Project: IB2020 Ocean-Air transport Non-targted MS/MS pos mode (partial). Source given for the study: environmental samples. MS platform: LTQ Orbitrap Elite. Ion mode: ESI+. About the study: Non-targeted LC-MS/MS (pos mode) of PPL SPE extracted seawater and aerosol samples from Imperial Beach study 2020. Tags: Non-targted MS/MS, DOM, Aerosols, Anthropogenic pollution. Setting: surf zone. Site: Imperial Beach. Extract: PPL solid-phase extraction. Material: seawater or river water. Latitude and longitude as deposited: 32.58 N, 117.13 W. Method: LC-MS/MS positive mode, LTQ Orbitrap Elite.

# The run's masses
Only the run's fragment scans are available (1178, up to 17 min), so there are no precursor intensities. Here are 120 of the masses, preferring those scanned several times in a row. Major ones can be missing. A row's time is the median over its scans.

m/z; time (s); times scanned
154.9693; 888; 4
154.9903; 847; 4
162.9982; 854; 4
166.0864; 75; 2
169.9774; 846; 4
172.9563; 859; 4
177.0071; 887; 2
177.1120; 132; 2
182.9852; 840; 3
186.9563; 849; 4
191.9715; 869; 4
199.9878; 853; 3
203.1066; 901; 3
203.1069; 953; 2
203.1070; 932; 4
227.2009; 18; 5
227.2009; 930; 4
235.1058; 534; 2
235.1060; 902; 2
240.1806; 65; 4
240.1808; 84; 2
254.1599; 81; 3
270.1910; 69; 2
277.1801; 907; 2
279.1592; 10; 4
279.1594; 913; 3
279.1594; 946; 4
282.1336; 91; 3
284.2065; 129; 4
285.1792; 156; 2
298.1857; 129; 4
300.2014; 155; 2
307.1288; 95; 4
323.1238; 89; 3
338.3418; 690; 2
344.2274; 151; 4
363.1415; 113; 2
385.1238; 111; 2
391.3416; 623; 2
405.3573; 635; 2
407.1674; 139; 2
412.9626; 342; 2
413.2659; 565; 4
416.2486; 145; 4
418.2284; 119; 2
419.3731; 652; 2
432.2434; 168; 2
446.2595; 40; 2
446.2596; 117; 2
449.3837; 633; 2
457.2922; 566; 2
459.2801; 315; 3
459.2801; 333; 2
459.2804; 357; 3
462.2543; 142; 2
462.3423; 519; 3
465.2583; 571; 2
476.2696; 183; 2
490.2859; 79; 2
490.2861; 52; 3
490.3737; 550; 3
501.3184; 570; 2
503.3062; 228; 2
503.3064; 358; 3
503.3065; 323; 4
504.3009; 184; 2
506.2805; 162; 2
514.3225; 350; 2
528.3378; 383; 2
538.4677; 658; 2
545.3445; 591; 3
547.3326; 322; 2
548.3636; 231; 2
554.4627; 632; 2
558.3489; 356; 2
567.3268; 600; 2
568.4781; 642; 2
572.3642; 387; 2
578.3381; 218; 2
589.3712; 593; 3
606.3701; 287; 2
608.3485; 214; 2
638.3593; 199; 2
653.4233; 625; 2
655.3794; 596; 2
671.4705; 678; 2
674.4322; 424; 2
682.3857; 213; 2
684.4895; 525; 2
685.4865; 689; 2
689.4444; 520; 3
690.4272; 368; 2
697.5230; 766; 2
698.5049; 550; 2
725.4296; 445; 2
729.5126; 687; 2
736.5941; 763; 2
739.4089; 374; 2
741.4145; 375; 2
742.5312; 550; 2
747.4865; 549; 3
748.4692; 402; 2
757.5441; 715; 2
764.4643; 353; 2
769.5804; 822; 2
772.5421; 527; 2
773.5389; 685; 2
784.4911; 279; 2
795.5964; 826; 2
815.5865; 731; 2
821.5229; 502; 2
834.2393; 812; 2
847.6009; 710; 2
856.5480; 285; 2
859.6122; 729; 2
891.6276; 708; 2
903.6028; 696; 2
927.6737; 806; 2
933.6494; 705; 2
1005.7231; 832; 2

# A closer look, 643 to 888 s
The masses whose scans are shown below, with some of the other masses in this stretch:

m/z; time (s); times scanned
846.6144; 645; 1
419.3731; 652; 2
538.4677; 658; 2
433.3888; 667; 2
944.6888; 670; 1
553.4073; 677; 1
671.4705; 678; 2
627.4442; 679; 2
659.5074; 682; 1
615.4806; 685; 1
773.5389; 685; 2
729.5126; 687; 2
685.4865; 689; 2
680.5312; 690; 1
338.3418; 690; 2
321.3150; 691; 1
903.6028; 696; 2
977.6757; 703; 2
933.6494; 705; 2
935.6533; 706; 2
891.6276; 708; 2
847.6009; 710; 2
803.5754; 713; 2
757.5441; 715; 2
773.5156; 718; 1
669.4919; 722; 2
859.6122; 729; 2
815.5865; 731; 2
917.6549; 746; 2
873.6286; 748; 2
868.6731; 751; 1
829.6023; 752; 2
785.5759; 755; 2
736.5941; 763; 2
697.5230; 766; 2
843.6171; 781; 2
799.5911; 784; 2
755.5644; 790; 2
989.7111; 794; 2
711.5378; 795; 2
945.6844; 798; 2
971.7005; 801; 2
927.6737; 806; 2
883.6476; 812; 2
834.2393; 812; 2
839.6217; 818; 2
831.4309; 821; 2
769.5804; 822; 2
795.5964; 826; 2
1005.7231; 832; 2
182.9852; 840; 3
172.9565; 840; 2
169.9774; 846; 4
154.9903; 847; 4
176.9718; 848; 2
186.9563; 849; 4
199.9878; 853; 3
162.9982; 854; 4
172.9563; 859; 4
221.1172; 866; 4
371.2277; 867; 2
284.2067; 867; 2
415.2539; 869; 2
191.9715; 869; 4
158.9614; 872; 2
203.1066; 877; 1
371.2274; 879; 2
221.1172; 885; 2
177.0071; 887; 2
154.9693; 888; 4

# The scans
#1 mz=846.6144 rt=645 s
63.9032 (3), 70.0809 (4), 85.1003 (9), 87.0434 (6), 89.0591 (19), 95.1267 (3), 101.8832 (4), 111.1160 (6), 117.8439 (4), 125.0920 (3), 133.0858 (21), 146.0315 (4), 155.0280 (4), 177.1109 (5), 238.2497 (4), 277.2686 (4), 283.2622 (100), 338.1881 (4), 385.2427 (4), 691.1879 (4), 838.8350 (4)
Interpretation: [M+NH4]+ of C42H84O15; probably CCCCCCCCCCCCCCCC(=O)OCCOCCOCCOCCOCCOCCOCCOCCOCCOCCOCCOCCOCCO or a near isomer.
Peak formulas, by exact mass: 85.1003 C6H13+ | 87.0434 C4H7O2+ | 89.0591 C4H9O2+ | 111.1160 C8H15+ | 177.1109 C8H17O4+ | 283.2622 C18H35O2+

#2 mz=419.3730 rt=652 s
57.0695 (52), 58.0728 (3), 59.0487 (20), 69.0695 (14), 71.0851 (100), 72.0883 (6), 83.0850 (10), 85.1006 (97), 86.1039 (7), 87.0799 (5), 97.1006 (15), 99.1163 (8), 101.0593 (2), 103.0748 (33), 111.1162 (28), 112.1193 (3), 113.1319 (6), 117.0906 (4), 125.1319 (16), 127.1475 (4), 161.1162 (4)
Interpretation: Ion C24H51O5+, likely [M+H]+ of C24H50O5; structure open. Likely class: Organooxygen compounds.
Peak formulas, by exact mass: 57.0695 C4H9+ | 59.0487 C3H7O+ | 69.0695 C5H9+ | 71.0851 C5H11+ | 83.0850 C6H11+ | 85.1006 C6H13+ | 87.0799 C5H11O+ | 97.1006 C7H13+ | 99.1163 C7H15+ | 103.0748 C5H11O2+ | 111.1162 C8H15+ | 113.1319 C8H17+ | 125.1319 C9H17+
Candidates for C24H50O5 [M+H]+, with the chance of each: CCCCCCCCCCCCOCC(C)OCC(C)OCC(C)OCC(C)O, p=9% | CCCCCCCCCCCCCOCC(C)OCC(C)OCC(C)OCCO (in silico), p=3% | something else, p=88%

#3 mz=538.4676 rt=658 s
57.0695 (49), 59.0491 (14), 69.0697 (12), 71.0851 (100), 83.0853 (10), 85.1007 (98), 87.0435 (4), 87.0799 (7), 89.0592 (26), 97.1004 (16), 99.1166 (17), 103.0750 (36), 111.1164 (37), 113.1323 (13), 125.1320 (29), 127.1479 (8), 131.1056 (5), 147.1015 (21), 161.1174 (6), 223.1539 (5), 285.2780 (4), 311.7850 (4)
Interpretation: Ion C29H64NO7+, likely [M+NH4]+ of C29H60O7; structure open. Likely class: Organooxygen compounds.
Peak formulas, by exact mass: 57.0695 C4H9+ | 59.0491 C3H7O+ | 69.0697 C5H9+ | 71.0851 C5H11+ | 83.0853 C6H11+ | 85.1007 C6H13+ | 87.0435 C4H7O2+ | 87.0799 C5H11O+ | 97.1004 C7H13+ | 99.1166 C7H15+ | 103.0750 C5H11O2+ | 111.1164 C8H15+ | 113.1323 C8H17+ | 125.1320 C9H17+ | 127.1479 C9H19+ | 131.1056 C7H15O2+ | 147.1015 C7H15O3+ | 161.1174 C8H17O3+ | 223.1539 C10H23O5+ | 285.2780 C18H37O2+
Candidates for C29H60O7 [M+NH4]+, with the chance of each: CCCCCCCCCCCCCOCC(C)OCC(C)OCC(C)OCC(C)OCCOCCO, p=25% | CCCCCCCCCCCCCCOCC(C)OCC(C)OCC(C)OCCOCCOCCO, p=4% | CCCCCCCCCCCCCCCOCC(C)OCC(C)OCCOCCOCCOCCO, p=3% | something else, p=68%

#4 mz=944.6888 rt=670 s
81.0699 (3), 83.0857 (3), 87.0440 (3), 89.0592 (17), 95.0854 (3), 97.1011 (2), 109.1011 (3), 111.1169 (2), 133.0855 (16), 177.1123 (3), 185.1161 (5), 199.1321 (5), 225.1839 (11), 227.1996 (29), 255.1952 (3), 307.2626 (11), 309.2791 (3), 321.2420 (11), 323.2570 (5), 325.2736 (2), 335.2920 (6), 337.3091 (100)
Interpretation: Small ions: 89.0592 C4H9O2+. Possible markers: 89.0592 (polyethylene glycol unit).

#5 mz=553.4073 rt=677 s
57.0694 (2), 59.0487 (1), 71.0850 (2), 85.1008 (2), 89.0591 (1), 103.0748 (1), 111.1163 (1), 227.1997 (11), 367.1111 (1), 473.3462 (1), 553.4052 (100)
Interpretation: Ranked ion formulas (unconfirmed): C30H58NaO7+, score 0.48; C36H57O2S+, score 0.45. Small ions: 111.1163 C8H15+, 103.0748 C5H11O2+, 89.0591 C4H9O2+, 85.1008 C6H13+, 71.0850 C5H11+, 59.0487 C3H7O+, 57.0694 C4H9+.

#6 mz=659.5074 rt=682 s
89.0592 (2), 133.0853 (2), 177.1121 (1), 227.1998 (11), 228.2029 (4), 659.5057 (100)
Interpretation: Small ions: 89.0592 C4H9O2+. Possible markers: 89.0592 (polyethylene glycol unit).

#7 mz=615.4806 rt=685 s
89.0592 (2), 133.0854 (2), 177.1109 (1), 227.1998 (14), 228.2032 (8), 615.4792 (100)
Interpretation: [M+Na]+ of C33H68O8; a weak lead is CCCCCCCCCCCCCCOCC(C)OCC(C)OCC(C)OCC(C)OCC(C)OCCOCCO or something close to it. Likely class: Organooxygen compounds. This ion alone may not settle the call.
Peak formulas, by exact mass: 227.1998 C14H27O2+ | 615.4792 C33H68NaO8+ (precursor)

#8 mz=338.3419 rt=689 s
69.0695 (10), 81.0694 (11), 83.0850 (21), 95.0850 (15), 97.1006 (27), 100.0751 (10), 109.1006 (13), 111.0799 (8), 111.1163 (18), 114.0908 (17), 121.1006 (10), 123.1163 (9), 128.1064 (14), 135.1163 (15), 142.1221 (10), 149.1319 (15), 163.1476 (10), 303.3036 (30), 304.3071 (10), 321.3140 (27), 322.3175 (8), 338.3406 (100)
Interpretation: [M+H]+ of FA 22:1 amide, C22H43NO; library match, given at the level the spectrum supports. Double-bond position and branching are not determined. (fatty acid amide).
Peak formulas, by exact mass: 69.0695 C5H9+ | 81.0694 C6H9+ | 83.0850 C6H11+ | 95.0850 C7H11+ | 97.1006 C7H13+ | 100.0751 C5H10NO+ | 109.1006 C8H13+ | 111.0799 C7H11O+ | 111.1163 C8H15+ | 114.0908 C6H12NO+ | 121.1006 C9H13+ | 123.1163 C9H15+ | 128.1064 C7H14NO+ | 135.1163 C10H15+ | 142.1221 C8H16NO+ | 149.1319 C11H17+ | 163.1476 C12H19+ | 303.3036 C22H39+ loss of H2O + NH3 | 321.3140 C22H41O+ loss of NH3 | 338.3406 C22H44NO+ (precursor)

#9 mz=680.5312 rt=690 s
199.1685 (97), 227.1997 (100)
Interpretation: Ion C36H74NO10+, likely [M+NH4]+ of C36H70O10; structure open. Likely class: Fatty Acyls. This scan alone may not settle the call.
Peak formulas, by exact mass: 199.1685 C12H23O2+ | 227.1997 C14H27O2+
Candidates for C36H70O10 [M+NH4]+, with the chance of each: CCCCCCCCCCCC(=O)OCCOCCOCCOCCOCCOCCOCCOC(=O)CCCCCCCCC, p=45% | CCCCCCCCCCCCCC(=O)OCCOCCOCCOCCOCCOCCOCCOC(=O)CCCCCCC (in silico), p=6% | something else, p=49%

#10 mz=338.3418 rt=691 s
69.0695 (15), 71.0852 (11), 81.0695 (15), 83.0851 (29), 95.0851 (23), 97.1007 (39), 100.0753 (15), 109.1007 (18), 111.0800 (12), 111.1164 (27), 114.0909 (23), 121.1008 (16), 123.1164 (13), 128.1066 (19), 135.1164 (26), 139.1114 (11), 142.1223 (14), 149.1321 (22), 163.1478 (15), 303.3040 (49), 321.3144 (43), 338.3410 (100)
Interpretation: Lipid FA 22:1 amide (C22H43NO, [M+H]+), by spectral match. The chain is known only by its carbons and double bonds. (fatty acid amide).
Peak formulas, by exact mass: 81.0695 C6H9+ | 83.0851 C6H11+ | 95.0851 C7H11+ | 97.1007 C7H13+ | 100.0753 C5H10NO+ | 109.1007 C8H13+ | 111.0800 C7H11O+ | 111.1164 C8H15+ | 114.0909 C6H12NO+ | 121.1008 C9H13+ | 123.1164 C9H15+ | 128.1066 C7H14NO+ | 135.1164 C10H15+ | 139.1114 C9H15O+ | 142.1223 C8H16NO+ | 149.1321 C11H17+ | 163.1478 C12H19+ | 303.3040 C22H39+ loss of H2O + NH3 | 321.3144 C22H41O+ loss of NH3 | 338.3410 C22H44NO+ (precursor)

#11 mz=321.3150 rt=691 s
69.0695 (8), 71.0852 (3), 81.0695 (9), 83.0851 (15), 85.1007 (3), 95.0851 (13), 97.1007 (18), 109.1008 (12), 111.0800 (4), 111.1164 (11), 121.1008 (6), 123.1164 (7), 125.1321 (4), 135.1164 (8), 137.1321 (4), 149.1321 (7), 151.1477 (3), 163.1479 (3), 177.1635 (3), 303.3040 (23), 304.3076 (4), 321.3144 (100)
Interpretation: Elutes with scan 8, and together they fit one molecule, C22H43NO, as [M+H]+ there and [M+H-NH3]+ here. So this ion is probably C22H41O+.
Peak formulas, by exact mass: 69.0695 C5H9+ | 71.0852 C5H11+ | 81.0695 C6H9+ | 83.0851 C6H11+ | 85.1007 C6H13+ | 95.0851 C7H11+ | 97.1007 C7H13+ | 109.1008 C8H13+ | 111.0800 C7H11O+ | 111.1164 C8H15+ | 121.1008 C9H13+ | 123.1164 C9H15+ | 125.1321 C9H17+ | 135.1164 C10H15+ | 137.1321 C10H17+ | 149.1321 C11H17+ | 151.1477 C11H19+ | 163.1479 C12H19+ | 177.1635 C13H21+ | 303.3040 C22H39+ loss of H2O | 321.3144 C22H41O+ (precursor)

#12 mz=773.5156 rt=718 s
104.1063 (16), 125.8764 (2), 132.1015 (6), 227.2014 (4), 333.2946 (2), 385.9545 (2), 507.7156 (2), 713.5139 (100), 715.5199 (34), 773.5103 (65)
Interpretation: Small ions: 132.1015 C6H14NO2+, 104.1063 C5H14NO+. Possible markers: 104.1063 (choline).

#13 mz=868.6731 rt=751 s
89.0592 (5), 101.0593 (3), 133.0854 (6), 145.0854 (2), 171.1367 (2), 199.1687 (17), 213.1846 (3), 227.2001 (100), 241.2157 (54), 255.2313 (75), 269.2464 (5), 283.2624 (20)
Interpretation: Ion C46H94NO13+, likely [M+NH4]+ of C46H90O13; structure open. Likely class: Glycerolipids.
Peak formulas, by exact mass: 199.1687 C12H23O2+ | 227.2001 C14H27O2+ | 241.2157 C15H29O2+ | 255.2313 C16H31O2+ | 269.2464 C17H33O2+ | 283.2624 C18H35O2+
Candidates for C46H90O13 [M+NH4]+, with the chance of each: CCCCCCCCCCCCCC(=O)OCCOCCOCCOCCOCCOCCOCCOCCOCCOCCOC(=O)CCCCCCCCCCC (in silico), p=22% | something else, p=78%

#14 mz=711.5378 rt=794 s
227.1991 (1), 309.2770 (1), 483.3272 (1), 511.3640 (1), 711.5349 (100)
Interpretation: Best ion formula, uncertain: C39H76NaO9+.
Peak formulas, by exact mass: 227.1991 C14H27O2+ | 309.2770 C20H37O2+ | 483.3272 C25H48NaO7+ | 711.5349 C39H76NaO9+ (precursor)

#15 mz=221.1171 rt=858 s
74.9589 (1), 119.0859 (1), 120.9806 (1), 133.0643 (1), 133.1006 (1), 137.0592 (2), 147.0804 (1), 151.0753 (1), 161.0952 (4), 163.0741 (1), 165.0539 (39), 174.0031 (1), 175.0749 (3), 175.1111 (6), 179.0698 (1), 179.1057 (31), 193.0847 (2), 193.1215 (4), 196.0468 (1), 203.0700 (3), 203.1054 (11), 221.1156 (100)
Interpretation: Composition C13H17O3+; not identified further.
Peak formulas, by exact mass: 137.0592 C8H9O2+ loss of C5H8O | 161.0952 C11H13O+ loss of C2H4O2 | 165.0539 C9H9O3+ loss of C4H8 | 175.0749 C11H11O2+ loss of C2H6O | 175.1111 C12H15O+ loss of CH2O2 | 179.1057 C11H15O2+ loss of C2H2O | 193.0847 C11H13O3+ loss of C2H4 | 193.1215 C12H17O2+ loss of CO | 203.1054 C13H15O2+ loss of H2O | 221.1156 C13H17O3+ (precursor)

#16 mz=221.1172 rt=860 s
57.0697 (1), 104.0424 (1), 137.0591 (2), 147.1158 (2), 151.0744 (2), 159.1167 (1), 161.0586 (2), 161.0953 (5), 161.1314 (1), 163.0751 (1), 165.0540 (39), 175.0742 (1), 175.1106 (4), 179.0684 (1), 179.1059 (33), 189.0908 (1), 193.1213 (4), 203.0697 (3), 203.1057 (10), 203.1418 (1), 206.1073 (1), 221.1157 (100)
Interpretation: Composition C13H17O3+; not identified further.
Peak formulas, by exact mass: 137.0591 C8H9O2+ loss of C5H8O | 147.1158 C11H15+ loss of C2H2O3 | 161.0586 C10H9O2+ loss of C3H8O | 161.0953 C11H13O+ loss of C2H4O2 | 165.0540 C9H9O3+ loss of C4H8 | 175.1106 C12H15O+ loss of CH2O2 | 179.1059 C11H15O2+ loss of C2H2O | 193.1213 C12H17O2+ loss of CO | 203.1057 C13H15O2+ loss of H2O | 221.1157 C13H17O3+ (precursor)

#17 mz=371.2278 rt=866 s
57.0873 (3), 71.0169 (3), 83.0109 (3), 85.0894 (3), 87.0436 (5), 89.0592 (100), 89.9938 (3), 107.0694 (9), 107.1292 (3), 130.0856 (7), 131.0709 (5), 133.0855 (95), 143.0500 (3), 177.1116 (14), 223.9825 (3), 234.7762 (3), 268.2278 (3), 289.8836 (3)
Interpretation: [M+H]+ of C16H34O9: Octaethylene glycol, OCCOCCOCCOCCOCCOCCOCCOCCO, or an isomer much like it. Likely class: Organooxygen compounds.
Peak formulas, by exact mass: 87.0436 C4H7O2+ | 89.0592 C4H9O2+ | 107.0694 C4H11O3+ | 177.1116 C8H17O4+
Candidates for C16H34O9 [M+H]+, with the chance of each: Octaethylene glycol, OCCOCCOCCOCCOCCOCCOCCOCCO, p=46% | something else, p=54%

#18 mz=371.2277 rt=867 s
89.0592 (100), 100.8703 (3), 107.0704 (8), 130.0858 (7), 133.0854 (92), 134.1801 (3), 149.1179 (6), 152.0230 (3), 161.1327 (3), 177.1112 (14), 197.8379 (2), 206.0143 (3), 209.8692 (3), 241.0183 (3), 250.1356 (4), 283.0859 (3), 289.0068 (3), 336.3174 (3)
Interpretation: [M+H]+ of C16H34O9: Octaethylene glycol, OCCOCCOCCOCCOCCOCCOCCOCCO, or an isomer much like it. Likely class: Organooxygen compounds.
Peak formulas, by exact mass: 89.0592 C4H9O2+ | 107.0704 C4H11O3+ | 177.1112 C8H17O4+
Candidates for C16H34O9 [M+H]+, with the chance of each: Octaethylene glycol, OCCOCCOCCOCCOCCOCCOCCOCCO, p=45% | something else, p=55%

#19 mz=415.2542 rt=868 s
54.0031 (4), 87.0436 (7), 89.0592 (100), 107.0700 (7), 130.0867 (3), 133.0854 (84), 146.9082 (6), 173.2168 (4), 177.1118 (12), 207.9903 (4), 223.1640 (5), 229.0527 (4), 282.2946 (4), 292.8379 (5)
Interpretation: [M+H]+ of C18H38O10: Nonaethylene glycol, OCCOCCOCCOCCOCCOCCOCCOCCOCCO, or an isomer much like it. Likely class: Organooxygen compounds.
Peak formulas, by exact mass: 87.0436 C4H7O2+ | 89.0592 C4H9O2+ | 107.0700 C4H11O3+ | 177.1118 C8H17O4+
Candidates for C18H38O10 [M+H]+, with the chance of each: Nonaethylene glycol, OCCOCCOCCOCCOCCOCCOCCOCCOCCO, p=46% | something else, p=54%

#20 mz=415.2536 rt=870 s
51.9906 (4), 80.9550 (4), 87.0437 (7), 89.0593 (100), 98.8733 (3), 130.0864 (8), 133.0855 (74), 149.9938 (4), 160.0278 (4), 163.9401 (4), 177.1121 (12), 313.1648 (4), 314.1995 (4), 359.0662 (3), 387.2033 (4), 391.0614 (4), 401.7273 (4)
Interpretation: [M+H]+ of C18H38O10: Nonaethylene glycol, OCCOCCOCCOCCOCCOCCOCCOCCOCCO, or an isomer much like it. Likely class: Organooxygen compounds.
Peak formulas, by exact mass: 87.0437 C4H7O2+ | 89.0593 C4H9O2+ | 177.1121 C8H17O4+
Candidates for C18H38O10 [M+H]+, with the chance of each: Nonaethylene glycol, OCCOCCOCCOCCOCCOCCOCCOCCOCCO, p=45% | something else, p=55%

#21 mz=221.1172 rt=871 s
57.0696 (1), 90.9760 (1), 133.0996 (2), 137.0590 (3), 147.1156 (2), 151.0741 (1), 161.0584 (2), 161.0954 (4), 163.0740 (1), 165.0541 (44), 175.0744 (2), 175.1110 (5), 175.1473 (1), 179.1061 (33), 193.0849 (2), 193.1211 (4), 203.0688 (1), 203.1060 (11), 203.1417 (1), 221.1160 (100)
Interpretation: Composition C13H17O3+; not identified further.
Peak formulas, by exact mass: 137.0590 C8H9O2+ loss of C5H8O | 147.1156 C11H15+ loss of C2H2O3 | 161.0954 C11H13O+ loss of C2H4O2 | 165.0541 C9H9O3+ loss of C4H8 | 175.0744 C11H11O2+ loss of C2H6O | 175.1110 C12H15O+ loss of CH2O2 | 179.1061 C11H15O2+ loss of C2H2O | 193.1211 C12H17O2+ loss of CO | 203.1060 C13H15O2+ loss of H2O | 221.1160 C13H17O3+ (precursor)

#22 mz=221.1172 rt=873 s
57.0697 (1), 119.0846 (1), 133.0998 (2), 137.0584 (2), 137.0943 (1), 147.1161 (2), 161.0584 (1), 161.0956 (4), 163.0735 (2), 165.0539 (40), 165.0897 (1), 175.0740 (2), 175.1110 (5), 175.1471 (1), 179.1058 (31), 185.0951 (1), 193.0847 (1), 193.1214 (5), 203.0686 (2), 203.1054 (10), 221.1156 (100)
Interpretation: Composition C13H17O3+; not identified further.
Peak formulas, by exact mass: 137.0584 C8H9O2+ loss of C5H8O | 161.0956 C11H13O+ loss of C2H4O2 | 165.0539 C9H9O3+ loss of C4H8 | 175.0740 C11H11O2+ loss of C2H6O | 175.1110 C12H15O+ loss of CH2O2 | 179.1058 C11H15O2+ loss of C2H2O | 193.1214 C12H17O2+ loss of CO | 203.1054 C13H15O2+ loss of H2O | 221.1156 C13H17O3+ (precursor)

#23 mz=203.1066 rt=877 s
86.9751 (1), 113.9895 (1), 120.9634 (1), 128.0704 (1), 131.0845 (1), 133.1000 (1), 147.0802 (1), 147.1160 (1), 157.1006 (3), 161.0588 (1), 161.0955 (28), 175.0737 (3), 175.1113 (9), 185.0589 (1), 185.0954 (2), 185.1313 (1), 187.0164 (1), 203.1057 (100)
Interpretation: Composition C13H15O2+; not identified further.
Peak formulas, by exact mass: 147.0802 C10H11O+ loss of C3H4O | 157.1006 C12H13+ loss of CH2O2 | 161.0588 C10H9O2+ loss of C3H6 | 161.0955 C11H13O+ loss of C2H2O | 175.0737 C11H11O2+ loss of C2H4 | 175.1113 C12H15O+ loss of CO | 185.0954 C13H13O+ loss of H2O | 203.1057 C13H15O2+ (precursor)

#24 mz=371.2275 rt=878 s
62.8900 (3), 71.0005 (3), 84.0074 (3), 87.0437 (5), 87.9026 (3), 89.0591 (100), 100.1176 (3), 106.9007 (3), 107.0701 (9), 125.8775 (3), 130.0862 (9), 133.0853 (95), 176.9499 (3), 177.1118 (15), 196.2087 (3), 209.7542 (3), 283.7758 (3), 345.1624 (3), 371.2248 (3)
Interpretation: [M+H]+ of C16H34O9: Octaethylene glycol, OCCOCCOCCOCCOCCOCCOCCOCCO, or an isomer much like it. Likely class: Organooxygen compounds.
Peak formulas, by exact mass: 87.0437 C4H7O2+ | 89.0591 C4H9O2+ | 107.0701 C4H11O3+ | 177.1118 C8H17O4+ | 371.2248 C16H35O9+ (precursor)
Candidates for C16H34O9 [M+H]+, with the chance of each: Octaethylene glycol, OCCOCCOCCOCCOCCOCCOCCOCCO, p=46% | something else, p=54%

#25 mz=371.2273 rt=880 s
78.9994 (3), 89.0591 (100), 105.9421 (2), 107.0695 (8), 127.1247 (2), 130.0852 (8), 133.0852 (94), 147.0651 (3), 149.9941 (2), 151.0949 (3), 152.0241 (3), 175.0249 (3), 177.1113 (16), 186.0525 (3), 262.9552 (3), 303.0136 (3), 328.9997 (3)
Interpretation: [M+H]+ of C16H34O9: Octaethylene glycol, OCCOCCOCCOCCOCCOCCOCCOCCO, or an isomer much like it. Likely class: Organooxygen compounds.
Peak formulas, by exact mass: 89.0591 C4H9O2+ | 107.0695 C4H11O3+ | 177.1113 C8H17O4+
Candidates for C16H34O9 [M+H]+, with the chance of each: Octaethylene glycol, OCCOCCOCCOCCOCCOCCOCCOCCO, p=46% | something else, p=54%

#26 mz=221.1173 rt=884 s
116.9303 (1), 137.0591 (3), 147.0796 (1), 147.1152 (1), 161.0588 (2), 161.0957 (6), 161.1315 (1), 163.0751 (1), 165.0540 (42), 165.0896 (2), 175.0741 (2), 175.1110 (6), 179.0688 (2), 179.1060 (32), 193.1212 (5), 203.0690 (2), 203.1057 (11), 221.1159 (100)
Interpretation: Composition C13H17O3+; not identified further.
Peak formulas, by exact mass: 137.0591 C8H9O2+ loss of C5H8O | 161.0588 C10H9O2+ loss of C3H8O | 161.0957 C11H13O+ loss of C2H4O2 | 165.0540 C9H9O3+ loss of C4H8 | 165.0896 C10H13O2+ loss of C3H4O | 175.0741 C11H11O2+ loss of C2H6O | 175.1110 C12H15O+ loss of CH2O2 | 179.0688 C10H11O3+ loss of C3H6 | 179.1060 C11H15O2+ loss of C2H2O | 193.1212 C12H17O2+ loss of CO | 203.1057 C13H15O2+ loss of H2O | 221.1159 C13H17O3+ (precursor)

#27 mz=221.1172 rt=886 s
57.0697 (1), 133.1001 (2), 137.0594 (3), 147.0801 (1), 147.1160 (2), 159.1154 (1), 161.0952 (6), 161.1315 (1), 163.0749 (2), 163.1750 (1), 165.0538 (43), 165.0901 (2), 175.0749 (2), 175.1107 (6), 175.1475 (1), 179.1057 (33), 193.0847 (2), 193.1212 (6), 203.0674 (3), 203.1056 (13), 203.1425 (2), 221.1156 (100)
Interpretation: Composition C13H17O3+; not identified further.
Peak formulas, by exact mass: 137.0594 C8H9O2+ loss of C5H8O | 147.1160 C11H15+ loss of C2H2O3 | 161.0952 C11H13O+ loss of C2H4O2 | 163.0749 C10H11O2+ loss of C3H6O | 165.0538 C9H9O3+ loss of C4H8 | 175.0749 C11H11O2+ loss of C2H6O | 175.1107 C12H15O+ loss of CH2O2 | 179.1057 C11H15O2+ loss of C2H2O | 193.1212 C12H17O2+ loss of CO | 203.1056 C13H15O2+ loss of H2O | 221.1156 C13H17O3+ (precursor)

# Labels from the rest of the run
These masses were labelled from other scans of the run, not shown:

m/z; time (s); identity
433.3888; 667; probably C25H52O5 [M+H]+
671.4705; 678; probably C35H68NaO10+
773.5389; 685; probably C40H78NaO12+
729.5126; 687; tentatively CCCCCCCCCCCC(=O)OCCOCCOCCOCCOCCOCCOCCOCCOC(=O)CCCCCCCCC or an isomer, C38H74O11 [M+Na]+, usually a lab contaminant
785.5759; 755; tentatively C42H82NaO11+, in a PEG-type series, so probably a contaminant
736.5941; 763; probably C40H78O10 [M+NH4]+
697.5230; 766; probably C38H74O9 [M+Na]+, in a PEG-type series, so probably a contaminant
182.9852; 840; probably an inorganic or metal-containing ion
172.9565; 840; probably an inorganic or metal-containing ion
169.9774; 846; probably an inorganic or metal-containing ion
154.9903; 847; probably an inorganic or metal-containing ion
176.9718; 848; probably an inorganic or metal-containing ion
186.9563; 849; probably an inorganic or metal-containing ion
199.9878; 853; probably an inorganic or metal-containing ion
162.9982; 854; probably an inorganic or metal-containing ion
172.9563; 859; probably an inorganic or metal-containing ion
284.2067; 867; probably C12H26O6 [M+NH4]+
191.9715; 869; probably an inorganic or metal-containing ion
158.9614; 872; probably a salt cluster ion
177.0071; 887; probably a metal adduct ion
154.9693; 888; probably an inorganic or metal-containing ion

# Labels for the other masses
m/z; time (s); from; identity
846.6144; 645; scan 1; likely CCCCCCCCCCCCCCCC(=O)OCCOCCOCCOCCOCCOCCOCCOCCOCCOCCOCCOCCOCCO or an isomer, C42H84O15 [M+NH4]+, usually a lab contaminant
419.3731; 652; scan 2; probably C24H50O5 [M+H]+
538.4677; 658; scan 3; probably C29H60O7 [M+NH4]+
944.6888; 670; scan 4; unknown
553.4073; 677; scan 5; unknown
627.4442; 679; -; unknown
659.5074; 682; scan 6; unknown
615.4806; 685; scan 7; tentatively CCCCCCCCCCCCCCOCC(C)OCC(C)OCC(C)OCC(C)OCC(C)OCCOCCO or an isomer, C33H68O8 [M+Na]+, usually a lab contaminant
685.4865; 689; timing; probably [M+Na]+ of the molecule that gives 680.5312 (C36H70O10)
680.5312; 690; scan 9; probably C36H70O10 [M+NH4]+
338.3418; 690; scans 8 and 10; putatively FA 22:1 amide, C22H43NO [M+H]+, usually a lab contaminant
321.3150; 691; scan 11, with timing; probably [M+H-NH3]+ of the molecule that gives 338.3418 (putatively FA 22:1 amide), usually a lab contaminant
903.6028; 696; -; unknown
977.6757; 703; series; probably an ethoxylated polymer, one of a series with steps of C2H4O
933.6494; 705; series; probably an ethoxylated polymer, one of a series with steps of C2H4O
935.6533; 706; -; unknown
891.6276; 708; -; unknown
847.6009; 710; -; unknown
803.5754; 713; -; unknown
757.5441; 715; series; probably an ethoxylated polymer, one of a series with steps of C2H4O
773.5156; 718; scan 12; unknown
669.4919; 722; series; probably an ethoxylated polymer, one of a series with steps of C2H4O
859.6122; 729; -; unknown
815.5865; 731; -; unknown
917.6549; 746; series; probably an ethoxylated polymer, one of a series with steps of C2H4O
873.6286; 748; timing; probably [M+Na]+ of the molecule that gives 868.6731 (C46H90O13)
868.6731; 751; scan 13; probably C46H90O13 [M+NH4]+
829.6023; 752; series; probably an ethoxylated polymer, one of a series with steps of C2H4O
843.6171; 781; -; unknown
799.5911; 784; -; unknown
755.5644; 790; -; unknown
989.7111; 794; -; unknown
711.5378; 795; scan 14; tentatively C39H76NaO9+
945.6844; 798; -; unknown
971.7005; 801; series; probably an ethoxylated polymer, one of a series with steps of C2H4O
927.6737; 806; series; probably an ethoxylated polymer, one of a series with steps of C2H4O
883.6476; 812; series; probably an ethoxylated polymer, one of a series with steps of C2H4O
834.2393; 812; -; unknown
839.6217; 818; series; probably an ethoxylated polymer, one of a series with steps of C2H4O
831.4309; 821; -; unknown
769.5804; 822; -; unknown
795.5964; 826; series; probably an ethoxylated polymer, one of a series with steps of C2H4O
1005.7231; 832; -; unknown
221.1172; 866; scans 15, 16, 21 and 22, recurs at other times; C13H17O3+ (perhaps background, or a peak's tail)
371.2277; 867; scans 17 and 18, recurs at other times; Octaethylene glycol or an isomer, C16H34O9 [M+H]+, usually a lab contaminant (perhaps background, or a peak's tail)
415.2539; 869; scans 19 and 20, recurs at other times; Nonaethylene glycol or an isomer, C18H38O10 [M+H]+, usually a lab contaminant (perhaps background, or a peak's tail)
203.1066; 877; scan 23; C13H15O2+
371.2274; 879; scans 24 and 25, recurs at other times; Octaethylene glycol or an isomer, C16H34O9 [M+H]+, usually a lab contaminant (perhaps background, or a peak's tail)
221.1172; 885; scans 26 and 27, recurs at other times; C13H17O3+ (perhaps background, or a peak's tail)

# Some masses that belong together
- At 690 s, 2 masses probably come from one molecule, C36H70O10: 680.5312 [M+NH4]+ and 685.4865 [M+Na]+.
- At 690 s, 2 masses probably come from one molecule, putatively FA 22:1 amide (C22H43NO), usually a lab contaminant: 338.3418 [M+H]+ and 321.3150 [M+H-NH3]+.
- At 751 s, 2 masses probably come from one molecule, C46H90O13: 868.6731 [M+NH4]+ and 873.6286 [M+Na]+.